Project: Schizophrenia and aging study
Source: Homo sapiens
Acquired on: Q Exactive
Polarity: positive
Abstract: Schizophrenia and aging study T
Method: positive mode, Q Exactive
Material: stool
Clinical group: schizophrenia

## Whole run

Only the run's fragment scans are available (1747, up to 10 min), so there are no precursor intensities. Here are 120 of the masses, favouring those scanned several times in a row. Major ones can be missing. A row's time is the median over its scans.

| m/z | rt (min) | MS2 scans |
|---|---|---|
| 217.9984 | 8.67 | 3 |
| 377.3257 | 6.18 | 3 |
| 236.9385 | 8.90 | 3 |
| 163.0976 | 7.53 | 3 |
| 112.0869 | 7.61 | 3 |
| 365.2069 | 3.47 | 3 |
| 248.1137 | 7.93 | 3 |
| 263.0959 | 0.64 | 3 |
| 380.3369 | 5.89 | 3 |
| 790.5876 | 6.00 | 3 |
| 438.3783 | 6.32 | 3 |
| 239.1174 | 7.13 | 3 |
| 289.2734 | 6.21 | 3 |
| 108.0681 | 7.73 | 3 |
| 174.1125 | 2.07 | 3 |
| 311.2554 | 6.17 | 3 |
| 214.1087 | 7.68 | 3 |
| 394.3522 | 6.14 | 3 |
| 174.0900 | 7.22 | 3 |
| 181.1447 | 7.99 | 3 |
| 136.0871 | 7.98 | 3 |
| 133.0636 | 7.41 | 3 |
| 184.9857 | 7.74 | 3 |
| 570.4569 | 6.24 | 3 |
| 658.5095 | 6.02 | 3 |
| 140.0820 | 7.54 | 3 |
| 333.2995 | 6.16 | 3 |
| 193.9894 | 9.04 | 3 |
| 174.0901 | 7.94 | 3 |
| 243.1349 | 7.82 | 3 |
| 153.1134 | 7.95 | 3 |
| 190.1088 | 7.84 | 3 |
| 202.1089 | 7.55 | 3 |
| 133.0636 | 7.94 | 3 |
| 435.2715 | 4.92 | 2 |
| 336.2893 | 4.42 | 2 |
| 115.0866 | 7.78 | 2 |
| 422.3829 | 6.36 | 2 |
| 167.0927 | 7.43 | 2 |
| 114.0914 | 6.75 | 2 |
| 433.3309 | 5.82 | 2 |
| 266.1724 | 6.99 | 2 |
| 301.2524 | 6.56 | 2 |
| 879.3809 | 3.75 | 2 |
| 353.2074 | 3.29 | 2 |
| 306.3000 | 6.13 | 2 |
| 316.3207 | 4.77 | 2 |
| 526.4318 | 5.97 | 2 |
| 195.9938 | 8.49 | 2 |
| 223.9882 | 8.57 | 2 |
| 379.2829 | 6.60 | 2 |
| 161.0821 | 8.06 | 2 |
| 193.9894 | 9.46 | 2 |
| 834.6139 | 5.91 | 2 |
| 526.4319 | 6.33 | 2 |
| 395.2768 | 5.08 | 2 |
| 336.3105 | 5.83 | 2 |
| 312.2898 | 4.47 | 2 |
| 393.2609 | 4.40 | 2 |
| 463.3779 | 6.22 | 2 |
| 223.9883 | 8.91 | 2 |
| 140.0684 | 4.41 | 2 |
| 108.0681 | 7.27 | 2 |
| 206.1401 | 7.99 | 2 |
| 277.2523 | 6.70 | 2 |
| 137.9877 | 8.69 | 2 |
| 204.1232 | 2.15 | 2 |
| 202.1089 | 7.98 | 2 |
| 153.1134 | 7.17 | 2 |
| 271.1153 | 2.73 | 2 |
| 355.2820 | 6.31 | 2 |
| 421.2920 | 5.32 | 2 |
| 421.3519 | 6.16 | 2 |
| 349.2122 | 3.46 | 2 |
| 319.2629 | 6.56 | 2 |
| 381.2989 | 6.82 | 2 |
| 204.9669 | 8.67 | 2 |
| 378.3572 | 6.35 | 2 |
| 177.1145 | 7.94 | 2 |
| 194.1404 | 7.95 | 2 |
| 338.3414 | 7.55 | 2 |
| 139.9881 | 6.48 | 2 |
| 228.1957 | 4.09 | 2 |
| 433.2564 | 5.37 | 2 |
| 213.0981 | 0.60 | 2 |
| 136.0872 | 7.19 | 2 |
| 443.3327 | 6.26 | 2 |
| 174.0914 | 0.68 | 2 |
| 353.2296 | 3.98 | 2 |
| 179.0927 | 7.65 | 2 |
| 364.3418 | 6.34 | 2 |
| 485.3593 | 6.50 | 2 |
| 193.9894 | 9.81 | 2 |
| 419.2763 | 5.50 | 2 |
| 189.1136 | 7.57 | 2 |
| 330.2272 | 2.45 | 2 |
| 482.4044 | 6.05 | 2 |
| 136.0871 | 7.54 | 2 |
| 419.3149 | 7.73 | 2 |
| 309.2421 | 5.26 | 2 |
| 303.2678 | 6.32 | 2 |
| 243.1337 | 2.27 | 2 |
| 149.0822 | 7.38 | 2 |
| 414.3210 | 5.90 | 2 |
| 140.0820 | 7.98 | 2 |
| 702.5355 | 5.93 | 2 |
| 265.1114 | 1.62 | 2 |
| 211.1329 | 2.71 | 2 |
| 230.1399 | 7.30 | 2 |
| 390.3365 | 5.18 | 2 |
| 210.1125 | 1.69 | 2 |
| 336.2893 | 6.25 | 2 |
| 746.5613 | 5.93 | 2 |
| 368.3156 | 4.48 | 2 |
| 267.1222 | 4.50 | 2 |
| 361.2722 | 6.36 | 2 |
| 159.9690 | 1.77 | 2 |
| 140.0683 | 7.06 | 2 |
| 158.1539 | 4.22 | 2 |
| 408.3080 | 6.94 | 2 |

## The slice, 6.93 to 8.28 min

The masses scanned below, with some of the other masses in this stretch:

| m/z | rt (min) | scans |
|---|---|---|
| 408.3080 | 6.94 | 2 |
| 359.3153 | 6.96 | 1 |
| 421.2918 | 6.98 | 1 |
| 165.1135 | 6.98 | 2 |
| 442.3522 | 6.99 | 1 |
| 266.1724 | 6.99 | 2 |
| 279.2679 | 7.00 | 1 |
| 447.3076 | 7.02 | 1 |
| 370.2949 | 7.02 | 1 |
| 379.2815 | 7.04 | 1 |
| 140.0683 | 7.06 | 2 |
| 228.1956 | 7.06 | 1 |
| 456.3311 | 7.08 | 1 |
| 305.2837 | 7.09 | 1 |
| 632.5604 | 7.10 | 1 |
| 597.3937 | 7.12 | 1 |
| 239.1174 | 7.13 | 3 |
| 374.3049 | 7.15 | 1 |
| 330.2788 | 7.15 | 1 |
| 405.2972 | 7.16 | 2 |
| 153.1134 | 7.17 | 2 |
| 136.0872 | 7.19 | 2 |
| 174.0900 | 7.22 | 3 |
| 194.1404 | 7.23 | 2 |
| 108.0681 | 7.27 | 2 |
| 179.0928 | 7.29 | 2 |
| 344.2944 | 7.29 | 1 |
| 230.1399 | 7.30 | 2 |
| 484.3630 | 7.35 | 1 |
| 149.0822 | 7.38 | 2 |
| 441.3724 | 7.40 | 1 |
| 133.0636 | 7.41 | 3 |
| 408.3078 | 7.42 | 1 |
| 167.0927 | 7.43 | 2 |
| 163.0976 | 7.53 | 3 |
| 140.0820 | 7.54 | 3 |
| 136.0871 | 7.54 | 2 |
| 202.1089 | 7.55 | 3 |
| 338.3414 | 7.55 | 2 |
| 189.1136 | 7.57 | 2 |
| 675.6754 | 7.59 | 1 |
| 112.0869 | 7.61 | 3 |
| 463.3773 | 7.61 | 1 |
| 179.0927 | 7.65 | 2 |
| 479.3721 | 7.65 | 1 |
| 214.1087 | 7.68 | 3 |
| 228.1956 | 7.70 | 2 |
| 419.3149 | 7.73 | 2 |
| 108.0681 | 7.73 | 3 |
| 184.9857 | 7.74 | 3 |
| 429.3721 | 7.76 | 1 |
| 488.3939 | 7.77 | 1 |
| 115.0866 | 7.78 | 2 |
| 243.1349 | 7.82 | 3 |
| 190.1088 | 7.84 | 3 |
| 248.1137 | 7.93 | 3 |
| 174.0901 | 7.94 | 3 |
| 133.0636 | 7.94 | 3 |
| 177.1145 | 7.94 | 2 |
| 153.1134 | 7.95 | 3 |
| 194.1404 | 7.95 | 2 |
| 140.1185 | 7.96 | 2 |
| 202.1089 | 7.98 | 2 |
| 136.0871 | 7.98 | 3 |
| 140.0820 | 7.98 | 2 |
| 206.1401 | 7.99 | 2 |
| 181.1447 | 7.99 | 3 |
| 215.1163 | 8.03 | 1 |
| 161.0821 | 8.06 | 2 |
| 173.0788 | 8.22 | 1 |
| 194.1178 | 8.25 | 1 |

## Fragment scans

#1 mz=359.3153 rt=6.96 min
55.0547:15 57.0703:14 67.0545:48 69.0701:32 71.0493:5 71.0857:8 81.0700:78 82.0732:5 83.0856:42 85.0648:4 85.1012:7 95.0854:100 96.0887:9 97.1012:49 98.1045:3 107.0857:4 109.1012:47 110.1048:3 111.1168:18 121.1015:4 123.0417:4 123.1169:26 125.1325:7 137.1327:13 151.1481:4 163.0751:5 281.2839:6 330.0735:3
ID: Ion C21H43O4+, likely [M+H]+ of C21H42O4; structure open. Likely class: Fatty Acyls.
Fragment ions:
  55.0547 C4H7+
  57.0703 C4H9+
  67.0545 C5H7+
  69.0701 C5H9+
  71.0493 C4H7O+
  71.0857 C5H11+
  81.0700 C6H9+
  83.0856 C6H11+
  85.0648 C5H9O+
  85.1012 C6H13+
  95.0854 C7H11+
  97.1012 C7H13+
  109.1012 C8H13+
  111.1168 C8H15+
  123.1169 C9H15+
  125.1325 C9H17+
  137.1327 C10H17+
  151.1481 C11H19+
  281.2839 C19H37O+ loss of C2H6O3

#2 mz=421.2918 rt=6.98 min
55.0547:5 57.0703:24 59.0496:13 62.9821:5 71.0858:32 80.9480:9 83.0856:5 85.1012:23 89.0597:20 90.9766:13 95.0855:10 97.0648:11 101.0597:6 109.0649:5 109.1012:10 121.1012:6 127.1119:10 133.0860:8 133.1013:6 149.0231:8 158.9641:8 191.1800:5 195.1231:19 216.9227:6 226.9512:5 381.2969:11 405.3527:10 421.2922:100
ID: Ion formula probably C23H42NaO5+. This ion alone may not settle the call.
Fragment ions:
  55.0547 C4H7+
  57.0703 C4H9+
  59.0496 C3H7O+
  71.0858 C5H11+
  83.0856 C6H11+
  85.1012 C6H13+
  95.0855 C7H11+
  97.0648 C6H9O+
  101.0597 C5H9O2+
  109.0649 C7H9O+
  109.1012 C8H13+
  121.1012 C9H13+
  127.1119 C8H15O+
  133.1013 C10H13+
  191.1800 C14H23+
  195.1231 C8H19O5+
  421.2922 C23H42NaO5+ precursor

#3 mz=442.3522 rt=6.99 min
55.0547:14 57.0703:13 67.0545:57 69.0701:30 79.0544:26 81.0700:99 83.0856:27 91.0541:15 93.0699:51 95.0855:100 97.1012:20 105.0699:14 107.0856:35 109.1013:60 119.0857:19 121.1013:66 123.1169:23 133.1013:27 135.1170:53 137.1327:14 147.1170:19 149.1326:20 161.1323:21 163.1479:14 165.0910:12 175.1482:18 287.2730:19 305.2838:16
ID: Composition C25H48NO5+; not identified further.
Fragment ions:
  55.0547 C4H7+
  57.0703 C4H9+
  67.0545 C5H7+
  69.0701 C5H9+
  79.0544 C6H7+
  81.0700 C6H9+
  83.0856 C6H11+
  91.0541 C7H7+
  93.0699 C7H9+
  95.0855 C7H11+
  97.1012 C7H13+
  105.0699 C8H9+
  107.0856 C8H11+
  109.1013 C8H13+
  119.0857 C9H11+
  121.1013 C9H13+
  123.1169 C9H15+
  133.1013 C10H13+
  135.1170 C10H15+
  137.1327 C10H17+
  147.1170 C11H15+
  149.1326 C11H17+
  161.1323 C12H17+
  163.1479 C12H19+
  165.0910 C10H13O2+
  175.1482 C13H19+
  305.2838 C21H37O+

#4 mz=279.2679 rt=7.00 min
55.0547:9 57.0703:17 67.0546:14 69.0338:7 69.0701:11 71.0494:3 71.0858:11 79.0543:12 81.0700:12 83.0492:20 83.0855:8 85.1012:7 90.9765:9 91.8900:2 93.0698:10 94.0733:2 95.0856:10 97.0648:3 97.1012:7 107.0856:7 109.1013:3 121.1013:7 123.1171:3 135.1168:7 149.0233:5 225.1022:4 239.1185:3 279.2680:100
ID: Composition C19H35O+; not identified further.
Fragment ions:
  55.0547 C4H7+
  57.0703 C4H9+
  67.0546 C5H7+
  69.0338 C4H5O+
  69.0701 C5H9+
  71.0494 C4H7O+
  71.0858 C5H11+
  79.0543 C6H7+
  81.0700 C6H9+
  83.0492 C5H7O+
  83.0855 C6H11+
  85.1012 C6H13+
  93.0698 C7H9+
  95.0856 C7H11+
  97.0648 C6H9O+
  97.1012 C7H13+
  107.0856 C8H11+
  109.1013 C8H13+
  121.1013 C9H13+
  123.1171 C9H15+
  135.1168 C10H15+
  279.2680 C19H35O+ precursor
Possible structures for C19H34O [M+H]+ (probability):
  nonadec-1-yn-4-one, C#CCC(=O)CCCCCCCCCCCCCCC, p=0.07
  C#CC(O)C=CCCCCCCCCCCCCCC (in silico), p=0.05
  not listed, p=0.88

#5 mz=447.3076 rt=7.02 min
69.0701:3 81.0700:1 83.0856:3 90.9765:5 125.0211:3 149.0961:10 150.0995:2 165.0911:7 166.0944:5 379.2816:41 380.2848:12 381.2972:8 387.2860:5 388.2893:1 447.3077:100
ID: Ion C25H44NaO5+, likely [M+Na]+ of C25H44O5; structure open. This ion alone may not settle the call.
Fragment ions:
  69.0701 C5H9+
  83.0856 C6H11+
  125.0211 C4H6NaO3+
  149.0961 C10H13O+
  165.0911 C10H13O2+
  379.2816 C21H40NaO4+ loss of C4H4O
  381.2972 C21H42NaO4+ loss of C4H2O
  387.2860 C23H40NaO3+ loss of C2H4O2
  447.3077 C25H44NaO5+ precursor

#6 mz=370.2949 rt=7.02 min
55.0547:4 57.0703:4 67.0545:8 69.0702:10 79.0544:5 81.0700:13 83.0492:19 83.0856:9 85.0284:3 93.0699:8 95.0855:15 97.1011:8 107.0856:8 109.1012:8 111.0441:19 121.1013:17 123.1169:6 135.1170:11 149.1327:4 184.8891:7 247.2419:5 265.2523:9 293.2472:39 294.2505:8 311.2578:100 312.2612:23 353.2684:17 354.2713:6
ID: Ion C21H40NO4+, likely [M+NH4]+ of C21H36O4; structure open.
Fragment ions:
  67.0545 C5H7+
  69.0702 C5H9+
  79.0544 C6H7+
  81.0700 C6H9+
  83.0492 C5H7O+
  83.0856 C6H11+
  93.0699 C7H9+
  95.0855 C7H11+
  97.1011 C7H13+
  107.0856 C8H11+
  109.1012 C8H13+
  111.0441 C6H7O2+
  121.1013 C9H13+
  123.1169 C9H15+
  135.1170 C10H15+
  149.1327 C11H17+
  247.2419 C18H31+
  265.2523 C18H33O+
  293.2472 C19H33O2+ loss of C2H7NO2
  311.2578 C19H35O3+ loss of C2H5NO
  353.2684 C21H37O4+ loss of NH3

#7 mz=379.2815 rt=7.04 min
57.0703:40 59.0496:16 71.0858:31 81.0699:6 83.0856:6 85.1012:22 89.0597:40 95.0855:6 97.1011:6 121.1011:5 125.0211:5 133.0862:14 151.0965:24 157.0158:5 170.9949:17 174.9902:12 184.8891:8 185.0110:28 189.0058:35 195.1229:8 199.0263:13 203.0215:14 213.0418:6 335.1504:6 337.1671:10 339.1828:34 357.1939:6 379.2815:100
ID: Ion formula probably C21H40NaO4+. This spectrum alone may not be enough to confirm it.
Fragment ions:
  57.0703 C4H9+
  59.0496 C3H7O+
  71.0858 C5H11+
  81.0699 C6H9+
  83.0856 C6H11+
  85.1012 C6H13+
  95.0855 C7H11+
  97.1011 C7H13+
  121.1011 C9H13+
  125.0211 C4H6NaO3+
  151.0965 C6H15O4+
  379.2815 C21H40NaO4+ precursor

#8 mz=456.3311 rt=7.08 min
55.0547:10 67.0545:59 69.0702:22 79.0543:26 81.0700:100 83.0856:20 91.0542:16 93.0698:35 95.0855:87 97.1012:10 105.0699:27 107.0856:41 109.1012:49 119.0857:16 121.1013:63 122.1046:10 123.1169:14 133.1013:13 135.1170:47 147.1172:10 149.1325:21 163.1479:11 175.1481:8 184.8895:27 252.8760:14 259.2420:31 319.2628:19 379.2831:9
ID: Ion C25H46NO6+, likely [M+NH4]+ of C25H42O6; structure open.
Fragment ions:
  55.0547 C4H7+
  67.0545 C5H7+
  69.0702 C5H9+
  79.0543 C6H7+
  81.0700 C6H9+
  83.0856 C6H11+
  91.0542 C7H7+
  93.0698 C7H9+
  95.0855 C7H11+
  97.1012 C7H13+
  105.0699 C8H9+
  107.0856 C8H11+
  109.1012 C8H13+
  119.0857 C9H11+
  121.1013 C9H13+
  123.1169 C9H15+
  133.1013 C10H13+
  135.1170 C10H15+
  147.1172 C11H15+
  149.1325 C11H17+
  163.1479 C12H19+
  175.1481 C13H19+
  259.2420 C19H31+
  319.2628 C21H35O2+

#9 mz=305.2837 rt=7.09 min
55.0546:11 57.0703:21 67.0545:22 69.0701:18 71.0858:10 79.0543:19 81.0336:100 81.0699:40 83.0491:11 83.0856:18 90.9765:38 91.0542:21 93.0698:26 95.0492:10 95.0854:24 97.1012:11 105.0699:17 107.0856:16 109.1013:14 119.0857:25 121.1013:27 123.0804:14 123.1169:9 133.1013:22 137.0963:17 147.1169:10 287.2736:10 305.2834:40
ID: Composition C21H37O+; not identified further.
Fragment ions:
  55.0546 C4H7+
  57.0703 C4H9+
  67.0545 C5H7+
  69.0701 C5H9+
  71.0858 C5H11+
  79.0543 C6H7+
  81.0336 C5H5O+
  81.0699 C6H9+
  83.0491 C5H7O+
  83.0856 C6H11+
  91.0542 C7H7+
  93.0698 C7H9+
  95.0492 C6H7O+
  95.0854 C7H11+
  97.1012 C7H13+
  105.0699 C8H9+
  107.0856 C8H11+
  109.1013 C8H13+
  119.0857 C9H11+
  121.1013 C9H13+
  123.0804 C8H11O+
  123.1169 C9H15+
  133.1013 C10H13+
  137.0963 C9H13O+
  147.1169 C11H15+
  287.2736 C21H35+ loss of H2O
  305.2834 C21H37O+ precursor

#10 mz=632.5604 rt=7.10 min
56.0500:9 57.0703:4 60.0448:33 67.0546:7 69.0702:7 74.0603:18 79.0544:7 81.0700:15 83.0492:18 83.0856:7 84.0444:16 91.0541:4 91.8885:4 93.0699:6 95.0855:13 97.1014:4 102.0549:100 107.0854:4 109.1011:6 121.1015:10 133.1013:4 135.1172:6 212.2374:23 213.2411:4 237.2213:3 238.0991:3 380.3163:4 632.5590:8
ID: Ion formula probably C40H74NO4+.
Fragment ions:
  56.0500 C3H6N+
  60.0448 C2H6NO+
  67.0546 C5H7+
  69.0702 C5H9+
  74.0603 C3H8NO+
  79.0544 C6H7+
  81.0700 C6H9+
  83.0492 C5H7O+
  83.0856 C6H11+
  84.0444 C4H6NO+
  93.0699 C7H9+
  95.0855 C7H11+
  97.1014 C7H13+
  102.0549 C4H8NO2+
  107.0854 C8H11+
  109.1011 C8H13+
  121.1015 C9H13+
  135.1172 C10H15+
  212.2374 C14H30N+
  380.3163 C23H42NO3+
  632.5590 C40H74NO4+ precursor

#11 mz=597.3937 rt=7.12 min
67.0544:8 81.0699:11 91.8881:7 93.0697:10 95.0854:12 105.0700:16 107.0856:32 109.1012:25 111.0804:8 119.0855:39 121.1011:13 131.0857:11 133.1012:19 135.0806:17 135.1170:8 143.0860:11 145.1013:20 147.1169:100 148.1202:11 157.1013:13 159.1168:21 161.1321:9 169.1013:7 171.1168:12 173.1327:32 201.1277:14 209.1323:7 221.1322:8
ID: Composition C40H53O4+; not identified further. Likely class: Prenol lipids.
Fragment ions:
  67.0544 C5H7+
  81.0699 C6H9+
  93.0697 C7H9+
  95.0854 C7H11+
  105.0700 C8H9+
  107.0856 C8H11+
  109.1012 C8H13+
  111.0804 C7H11O+
  119.0855 C9H11+
  121.1011 C9H13+
  131.0857 C10H11+
  133.1012 C10H13+
  135.0806 C9H11O+
  135.1170 C10H15+
  143.0860 C11H11+
  145.1013 C11H13+
  147.1169 C11H15+
  157.1013 C12H13+
  159.1168 C12H15+
  161.1321 C12H17+
  169.1013 C13H13+
  171.1168 C13H15+
  173.1327 C13H17+
  201.1277 C14H17O+
  209.1323 C16H17+
  221.1322 C17H17+

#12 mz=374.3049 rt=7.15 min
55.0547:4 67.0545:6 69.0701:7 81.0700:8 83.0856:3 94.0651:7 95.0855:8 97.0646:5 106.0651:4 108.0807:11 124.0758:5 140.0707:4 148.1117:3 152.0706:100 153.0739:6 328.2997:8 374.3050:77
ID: Composition C24H40NO2+; not identified further.
Fragment ions:
  55.0547 C4H7+
  67.0545 C5H7+
  69.0701 C5H9+
  81.0700 C6H9+
  94.0651 C6H8N+
  95.0855 C7H11+
  97.0646 C6H9O+
  108.0807 C7H10N+
  124.0758 C7H10NO+
  140.0707 C7H10NO2+
  152.0706 C8H10NO2+
  328.2997 C23H38N+ loss of CH2O2
  374.3050 C24H40NO2+ precursor

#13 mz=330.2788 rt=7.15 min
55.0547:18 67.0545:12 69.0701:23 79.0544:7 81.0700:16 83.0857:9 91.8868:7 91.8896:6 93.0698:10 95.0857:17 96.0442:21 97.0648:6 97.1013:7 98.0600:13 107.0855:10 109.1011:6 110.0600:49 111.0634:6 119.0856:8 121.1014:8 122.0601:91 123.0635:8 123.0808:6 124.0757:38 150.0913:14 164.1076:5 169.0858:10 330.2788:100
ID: Ion formula probably C22H36NO+.
Fragment ions:
  55.0547 C4H7+
  67.0545 C5H7+
  69.0701 C5H9+
  79.0544 C6H7+
  81.0700 C6H9+
  83.0857 C6H11+
  93.0698 C7H9+
  95.0857 C7H11+
  96.0442 C5H6NO+
  97.0648 C6H9O+
  97.1013 C7H13+
  98.0600 C5H8NO+
  107.0855 C8H11+
  109.1011 C8H13+
  110.0600 C6H8NO+
  119.0856 C9H11+
  121.1014 C9H13+
  122.0601 C7H8NO+
  123.0808 C8H11O+
  124.0757 C7H10NO+
  150.0913 C9H12NO+
  164.1076 C10H14NO+
  330.2788 C22H36NO+ precursor

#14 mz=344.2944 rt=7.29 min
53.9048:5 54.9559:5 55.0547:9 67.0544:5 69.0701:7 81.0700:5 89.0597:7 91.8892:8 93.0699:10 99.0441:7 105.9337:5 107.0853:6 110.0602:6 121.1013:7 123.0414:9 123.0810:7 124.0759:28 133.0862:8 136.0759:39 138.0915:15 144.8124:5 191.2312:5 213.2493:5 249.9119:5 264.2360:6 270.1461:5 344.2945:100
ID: Ion formula probably C23H38NO+.
Fragment ions:
  55.0547 C4H7+
  67.0544 C5H7+
  69.0701 C5H9+
  81.0700 C6H9+
  93.0699 C7H9+
  107.0853 C8H11+
  110.0602 C6H8NO+
  121.1013 C9H13+
  123.0810 C8H11O+
  124.0759 C7H10NO+
  136.0759 C8H10NO+
  138.0915 C8H12NO+
  344.2945 C23H38NO+ precursor
Possible structures for C23H37NO [M+H]+ (probability):
  CC(C)C1CCC2C3C(C)CC4N(C)C(=O)C=CC4(C)C3CCC12C, p=0.19
  CCCCC1(C)CC2NC(=O)C=CC2(C)C2CCC3(C)CCCC3C21, p=0.11
  CCCC1(C)CC2N(C)C(=O)C=CC2(C)C2CCC3(C)CCCC3C21, p=0.08
  CCCC1CCC2C3C(C)CC4N(C)C(=O)C=CC4(C)C3CCC12C, p=0.07
  CC(C)CC1(C)CC2NC(=O)C=CC2(C)C2CCC3(C)CCCC3C21, p=0.07
  not listed, p=0.48

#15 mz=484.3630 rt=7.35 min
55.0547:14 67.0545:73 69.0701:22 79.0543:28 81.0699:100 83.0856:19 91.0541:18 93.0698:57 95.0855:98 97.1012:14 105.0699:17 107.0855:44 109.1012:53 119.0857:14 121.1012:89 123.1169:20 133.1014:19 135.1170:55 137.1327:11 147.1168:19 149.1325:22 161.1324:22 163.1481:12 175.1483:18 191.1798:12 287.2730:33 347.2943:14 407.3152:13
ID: Composition C27H50NO6+; not identified further.
Fragment ions:
  55.0547 C4H7+
  67.0545 C5H7+
  69.0701 C5H9+
  79.0543 C6H7+
  81.0699 C6H9+
  83.0856 C6H11+
  91.0541 C7H7+
  93.0698 C7H9+
  95.0855 C7H11+
  97.1012 C7H13+
  105.0699 C8H9+
  107.0855 C8H11+
  109.1012 C8H13+
  119.0857 C9H11+
  121.1012 C9H13+
  123.1169 C9H15+
  133.1014 C10H13+
  135.1170 C10H15+
  137.1327 C10H17+
  147.1168 C11H15+
  149.1325 C11H17+
  161.1324 C12H17+
  163.1481 C12H19+
  175.1483 C13H19+
  191.1798 C14H23+
  287.2730 C21H35+
  347.2943 C23H39O2+
  407.3152 C25H43O4+ loss of C2H7NO2

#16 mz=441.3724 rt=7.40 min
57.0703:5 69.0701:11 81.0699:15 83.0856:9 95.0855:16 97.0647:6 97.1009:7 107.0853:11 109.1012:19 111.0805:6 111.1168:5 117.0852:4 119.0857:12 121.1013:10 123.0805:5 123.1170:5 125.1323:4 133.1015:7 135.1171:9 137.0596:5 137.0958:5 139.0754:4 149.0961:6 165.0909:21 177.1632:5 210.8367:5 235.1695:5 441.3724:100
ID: Composition C30H49O2+; not identified further.
Fragment ions:
  57.0703 C4H9+
  69.0701 C5H9+
  81.0699 C6H9+
  83.0856 C6H11+
  95.0855 C7H11+
  97.0647 C6H9O+
  97.1009 C7H13+
  107.0853 C8H11+
  109.1012 C8H13+
  111.0805 C7H11O+
  111.1168 C8H15+
  119.0857 C9H11+
  121.1013 C9H13+
  123.0805 C8H11O+
  123.1170 C9H15+
  125.1323 C9H17+
  133.1015 C10H13+
  135.1171 C10H15+
  137.0596 C8H9O2+
  137.0958 C9H13O+
  139.0754 C8H11O2+
  149.0961 C10H13O+
  165.0909 C10H13O2+
  177.1632 C13H21+
  235.1695 C15H23O2+
  441.3724 C30H49O2+ precursor

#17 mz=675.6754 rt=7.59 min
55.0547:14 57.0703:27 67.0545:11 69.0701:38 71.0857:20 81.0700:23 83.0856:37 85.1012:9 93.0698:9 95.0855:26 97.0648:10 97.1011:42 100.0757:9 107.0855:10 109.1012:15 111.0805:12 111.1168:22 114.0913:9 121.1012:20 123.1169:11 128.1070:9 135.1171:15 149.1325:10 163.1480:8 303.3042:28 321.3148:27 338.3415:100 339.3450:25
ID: Composition C44H87N2O2+; not identified further. Likely class: Fatty Acyls.
Fragment ions:
  55.0547 C4H7+
  57.0703 C4H9+
  67.0545 C5H7+
  69.0701 C5H9+
  71.0857 C5H11+
  81.0700 C6H9+
  83.0856 C6H11+
  85.1012 C6H13+
  93.0698 C7H9+
  95.0855 C7H11+
  97.0648 C6H9O+
  97.1011 C7H13+
  100.0757 C5H10NO+
  107.0855 C8H11+
  109.1012 C8H13+
  111.0805 C7H11O+
  111.1168 C8H15+
  114.0913 C6H12NO+
  121.1012 C9H13+
  123.1169 C9H15+
  128.1070 C7H14NO+
  135.1171 C10H15+
  149.1325 C11H17+
  163.1480 C12H19+
  303.3042 C22H39+
  321.3148 C22H41O+
  338.3415 C22H44NO+

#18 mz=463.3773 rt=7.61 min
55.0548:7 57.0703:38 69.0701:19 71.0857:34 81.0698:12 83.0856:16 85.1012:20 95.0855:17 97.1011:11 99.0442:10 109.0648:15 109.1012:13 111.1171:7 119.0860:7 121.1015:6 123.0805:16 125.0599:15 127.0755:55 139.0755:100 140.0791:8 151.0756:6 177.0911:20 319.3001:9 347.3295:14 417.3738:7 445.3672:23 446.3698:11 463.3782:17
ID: Composition C29H51O4+; not identified further.
Fragment ions:
  55.0548 C4H7+
  57.0703 C4H9+
  69.0701 C5H9+
  71.0857 C5H11+
  81.0698 C6H9+
  83.0856 C6H11+
  85.1012 C6H13+
  95.0855 C7H11+
  97.1011 C7H13+
  99.0442 C5H7O2+
  109.0648 C7H9O+
  109.1012 C8H13+
  111.1171 C8H15+
  119.0860 C9H11+
  121.1015 C9H13+
  123.0805 C8H11O+
  125.0599 C7H9O2+
  127.0755 C7H11O2+
  139.0755 C8H11O2+
  151.0756 C9H11O2+
  177.0911 C11H13O2+
  319.3001 C22H39O+
  417.3738 C28H49O2+ loss of CH2O2
  445.3672 C29H49O3+ loss of H2O
  463.3782 C29H51O4+ precursor

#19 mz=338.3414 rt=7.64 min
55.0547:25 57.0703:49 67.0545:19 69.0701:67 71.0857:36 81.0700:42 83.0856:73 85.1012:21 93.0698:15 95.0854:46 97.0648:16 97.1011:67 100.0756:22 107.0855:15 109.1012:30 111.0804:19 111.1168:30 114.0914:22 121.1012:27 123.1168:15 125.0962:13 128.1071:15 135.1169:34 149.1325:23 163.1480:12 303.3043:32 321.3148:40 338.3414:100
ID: Lipid FA 22:1 amide (C22H43NO, [M+H]+), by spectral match. Double-bond position and branching are not determined. Class: fatty acid amide.
Fragment ions:
  55.0547 C4H7+
  57.0703 C4H9+
  67.0545 C5H7+
  69.0701 C5H9+
  71.0857 C5H11+
  81.0700 C6H9+
  83.0856 C6H11+
  85.1012 C6H13+
  93.0698 C7H9+
  95.0854 C7H11+
  97.0648 C6H9O+
  97.1011 C7H13+
  100.0756 C5H10NO+
  107.0855 C8H11+
  109.1012 C8H13+
  111.0804 C7H11O+
  111.1168 C8H15+
  114.0914 C6H12NO+
  121.1012 C9H13+
  123.1168 C9H15+
  125.0962 C8H13O+
  128.1071 C7H14NO+
  135.1169 C10H15+
  149.1325 C11H17+
  163.1480 C12H19+
  303.3043 C22H39+ loss of H2O + NH3
  321.3148 C22H41O+ loss of NH3
  338.3414 C22H44NO+ precursor

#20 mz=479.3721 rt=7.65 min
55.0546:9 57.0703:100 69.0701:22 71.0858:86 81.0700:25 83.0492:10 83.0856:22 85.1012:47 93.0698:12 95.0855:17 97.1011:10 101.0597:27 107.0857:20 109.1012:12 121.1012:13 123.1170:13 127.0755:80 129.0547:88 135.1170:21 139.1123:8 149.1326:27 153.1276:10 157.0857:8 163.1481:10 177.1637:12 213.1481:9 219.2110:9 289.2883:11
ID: Precursor ion composition C29H51O5+; no structure assigned.
Fragment ions:
  55.0546 C4H7+
  57.0703 C4H9+
  69.0701 C5H9+
  71.0858 C5H11+
  81.0700 C6H9+
  83.0492 C5H7O+
  83.0856 C6H11+
  85.1012 C6H13+
  93.0698 C7H9+
  95.0855 C7H11+
  97.1011 C7H13+
  101.0597 C5H9O2+
  107.0857 C8H11+
  109.1012 C8H13+
  121.1012 C9H13+
  123.1170 C9H15+
  127.0755 C7H11O2+
  129.0547 C6H9O3+
  135.1170 C10H15+
  139.1123 C9H15O+
  149.1326 C11H17+
  153.1276 C10H17O+
  157.0857 C8H13O3+
  163.1481 C12H19+
  177.1637 C13H21+
  213.1481 C12H21O3+
  219.2110 C16H27+
  289.2883 C21H37+

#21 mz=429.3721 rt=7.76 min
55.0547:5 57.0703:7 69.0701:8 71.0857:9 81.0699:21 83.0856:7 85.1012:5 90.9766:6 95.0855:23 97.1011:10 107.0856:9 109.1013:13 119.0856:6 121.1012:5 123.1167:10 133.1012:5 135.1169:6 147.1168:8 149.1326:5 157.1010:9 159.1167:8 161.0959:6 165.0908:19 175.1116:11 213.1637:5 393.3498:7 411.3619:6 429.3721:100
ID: Ion C29H49O2+, likely [M+H]+ of C29H48O2; structure open. Likely class: Steroids and steroid derivatives.
Fragment ions:
  55.0547 C4H7+
  57.0703 C4H9+
  69.0701 C5H9+
  71.0857 C5H11+
  81.0699 C6H9+
  83.0856 C6H11+
  85.1012 C6H13+
  95.0855 C7H11+
  97.1011 C7H13+
  107.0856 C8H11+
  109.1013 C8H13+
  119.0856 C9H11+
  121.1012 C9H13+
  123.1167 C9H15+
  133.1012 C10H13+
  135.1169 C10H15+
  147.1168 C11H15+
  149.1326 C11H17+
  157.1010 C12H13+
  159.1167 C12H15+
  161.0959 C11H13O+
  165.0908 C10H13O2+
  175.1116 C12H15O+
  213.1637 C16H21+
  411.3619 C29H47O+ loss of H2O
  429.3721 C29H49O2+ precursor
Possible structures for C29H48O2 [M+H]+ (probability):
  CCC(CCC(C)C1CCC2C3C(=O)C=C4CC(O)CCC4(C)C3CCC12C)C(C)C, p=0.46
  Stigmastane-3,6-dione, CCC(CCC(C)C1CCC2C3CC(=O)C4CC(=O)CCC4(C)C3CCC12C)C(C)C, p=0.08
  CCC(CCC(C)C1CCC2C3C(C=O)=C4CC(O)CCC4(C)C3CCC12C)C(C)C, p=0.04
  CCC(CCC(C)C1CCC2C3C(=O)C(=O)C4CCCCC4(C)C3CCC12C)C(C)C, p=0.03
  not listed, p=0.39

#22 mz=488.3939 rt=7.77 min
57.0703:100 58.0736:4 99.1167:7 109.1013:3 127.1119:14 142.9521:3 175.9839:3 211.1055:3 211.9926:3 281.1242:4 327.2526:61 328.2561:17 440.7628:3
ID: Ion formula probably C27H54NO6+.
Fragment ions:
  57.0703 C4H9+
  99.1167 C7H15+
  127.1119 C8H15O+
  327.2526 C19H35O4+

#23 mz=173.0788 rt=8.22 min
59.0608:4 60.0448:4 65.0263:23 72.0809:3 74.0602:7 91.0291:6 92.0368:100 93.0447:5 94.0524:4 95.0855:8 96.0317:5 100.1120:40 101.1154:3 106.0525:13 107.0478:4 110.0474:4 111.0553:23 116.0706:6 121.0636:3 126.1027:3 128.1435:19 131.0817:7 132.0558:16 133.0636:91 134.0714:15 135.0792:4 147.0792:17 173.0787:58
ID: Fragments with one fitting formula: 134.0714 C7H8N3+, 131.0817 C5H11N2O2+, 116.0706 C5H10NO2+, 111.0553 C5H7N2O+, 91.0291 C5H3N2+. Formula: undetermined. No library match.

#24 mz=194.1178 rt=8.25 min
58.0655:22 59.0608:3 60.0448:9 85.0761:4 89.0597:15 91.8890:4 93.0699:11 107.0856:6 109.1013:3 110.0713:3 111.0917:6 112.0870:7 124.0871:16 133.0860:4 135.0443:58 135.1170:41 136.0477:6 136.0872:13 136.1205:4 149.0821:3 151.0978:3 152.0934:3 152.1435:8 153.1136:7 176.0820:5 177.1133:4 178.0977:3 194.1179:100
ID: Composition C11H16NO2+; not identified further.
Fragment ions:
  58.0655 C3H8N+
  60.0448 C2H6NO+
  93.0699 C7H9+
  107.0856 C8H11+ loss of C3H5NO2
  109.1013 C8H13+ loss of C3H3NO2
  135.0443 C8H7O2+ loss of C3H9N
  135.1170 C10H15+ loss of CHNO2
  194.1179 C11H16NO2+ precursor
Possible structures for C11H16NO2 [M]+ (probability):
  (4-carboxyphenyl)methyl-trimethylazanium, C[N+](C)(C)Cc1ccc(C(=O)O)cc1, p=0.38
  not listed, p=0.62

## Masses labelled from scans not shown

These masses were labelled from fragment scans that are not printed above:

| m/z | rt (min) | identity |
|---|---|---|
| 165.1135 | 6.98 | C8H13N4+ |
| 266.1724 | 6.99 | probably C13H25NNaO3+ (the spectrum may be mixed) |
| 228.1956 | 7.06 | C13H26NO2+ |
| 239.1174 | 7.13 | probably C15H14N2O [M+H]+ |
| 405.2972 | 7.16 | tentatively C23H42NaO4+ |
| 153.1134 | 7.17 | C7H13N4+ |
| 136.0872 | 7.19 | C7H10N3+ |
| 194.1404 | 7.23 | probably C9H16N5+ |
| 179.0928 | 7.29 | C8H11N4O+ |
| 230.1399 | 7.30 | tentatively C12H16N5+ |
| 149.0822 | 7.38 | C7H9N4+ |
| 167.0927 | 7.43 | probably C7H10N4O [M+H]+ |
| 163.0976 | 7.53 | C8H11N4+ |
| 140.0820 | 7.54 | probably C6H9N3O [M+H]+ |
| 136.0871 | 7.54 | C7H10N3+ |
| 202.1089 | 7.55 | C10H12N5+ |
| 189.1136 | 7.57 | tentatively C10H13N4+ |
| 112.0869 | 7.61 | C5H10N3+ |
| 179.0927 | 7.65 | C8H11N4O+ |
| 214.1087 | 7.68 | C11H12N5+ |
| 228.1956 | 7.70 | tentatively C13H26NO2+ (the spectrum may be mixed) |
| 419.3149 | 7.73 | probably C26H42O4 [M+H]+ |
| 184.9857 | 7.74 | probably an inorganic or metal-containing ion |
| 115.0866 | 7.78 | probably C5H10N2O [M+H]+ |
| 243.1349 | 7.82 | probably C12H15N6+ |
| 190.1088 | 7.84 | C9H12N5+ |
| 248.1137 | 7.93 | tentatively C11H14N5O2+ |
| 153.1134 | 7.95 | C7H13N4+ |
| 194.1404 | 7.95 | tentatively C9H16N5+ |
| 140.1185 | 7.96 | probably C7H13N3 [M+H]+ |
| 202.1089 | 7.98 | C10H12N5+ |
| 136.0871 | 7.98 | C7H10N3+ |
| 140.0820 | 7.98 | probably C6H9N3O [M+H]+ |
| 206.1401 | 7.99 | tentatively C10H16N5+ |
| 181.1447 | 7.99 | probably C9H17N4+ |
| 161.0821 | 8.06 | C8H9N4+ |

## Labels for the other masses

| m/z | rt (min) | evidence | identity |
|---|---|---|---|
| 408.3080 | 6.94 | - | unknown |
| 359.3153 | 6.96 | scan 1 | probably C21H42O4 [M+H]+ |
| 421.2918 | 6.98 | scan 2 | tentatively C23H42NaO5+ |
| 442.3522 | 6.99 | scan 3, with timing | probably [M+NH4]+ of the molecule that gives 447.3076 (C25H44O5) |
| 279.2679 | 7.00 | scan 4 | C19H35O+ |
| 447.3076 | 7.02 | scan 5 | probably C25H44O5 [M+Na]+ |
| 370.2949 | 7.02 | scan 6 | probably C21H36O4 [M+NH4]+ |
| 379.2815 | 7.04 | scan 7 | tentatively C21H40NaO4+ |
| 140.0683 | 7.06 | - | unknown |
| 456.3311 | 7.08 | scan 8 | probably C25H42O6 [M+NH4]+ |
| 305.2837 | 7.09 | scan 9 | C21H37O+ |
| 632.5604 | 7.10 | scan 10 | tentatively C40H74NO4+ |
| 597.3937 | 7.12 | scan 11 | C40H53O4+ |
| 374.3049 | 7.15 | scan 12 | C24H40NO2+ |
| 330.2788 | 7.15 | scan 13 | tentatively C22H36NO+ |
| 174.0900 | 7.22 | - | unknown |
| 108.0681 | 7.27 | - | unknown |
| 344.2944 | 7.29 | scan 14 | tentatively C23H38NO+ |
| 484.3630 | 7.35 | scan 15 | C27H50NO6+ |
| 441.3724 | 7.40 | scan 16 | C30H49O2+ |
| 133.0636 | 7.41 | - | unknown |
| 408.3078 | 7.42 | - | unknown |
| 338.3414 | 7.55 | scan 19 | putatively FA 22:1 amide, C22H43NO [M+H]+, usually a lab contaminant |
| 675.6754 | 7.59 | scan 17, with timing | probably [2M+H]+ of the molecule that gives 338.3414 (putatively FA 22:1 amide), usually a lab contaminant |
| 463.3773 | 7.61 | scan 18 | C29H51O4+ |
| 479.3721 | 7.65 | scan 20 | C29H51O5+ |
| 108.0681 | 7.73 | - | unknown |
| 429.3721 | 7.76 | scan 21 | probably C29H48O2 [M+H]+ |
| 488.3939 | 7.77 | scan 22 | tentatively C27H54NO6+ |
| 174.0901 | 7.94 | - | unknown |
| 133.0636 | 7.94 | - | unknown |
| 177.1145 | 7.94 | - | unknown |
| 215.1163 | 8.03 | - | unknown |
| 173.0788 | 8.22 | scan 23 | unknown |
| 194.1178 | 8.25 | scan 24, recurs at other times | C11H16NO2+ (perhaps background, or a peak's tail) |

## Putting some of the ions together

- At 7.02 min, 2 masses probably come from one molecule, C25H44O5: 447.3076 [M+Na]+ and 442.3522 [M+NH4]+.
- At 7.55 min, 2 masses probably come from one molecule, putatively FA 22:1 amide (C22H43NO), usually a lab contaminant: 338.3414 [M+H]+ and 675.6754 [2M+H]+.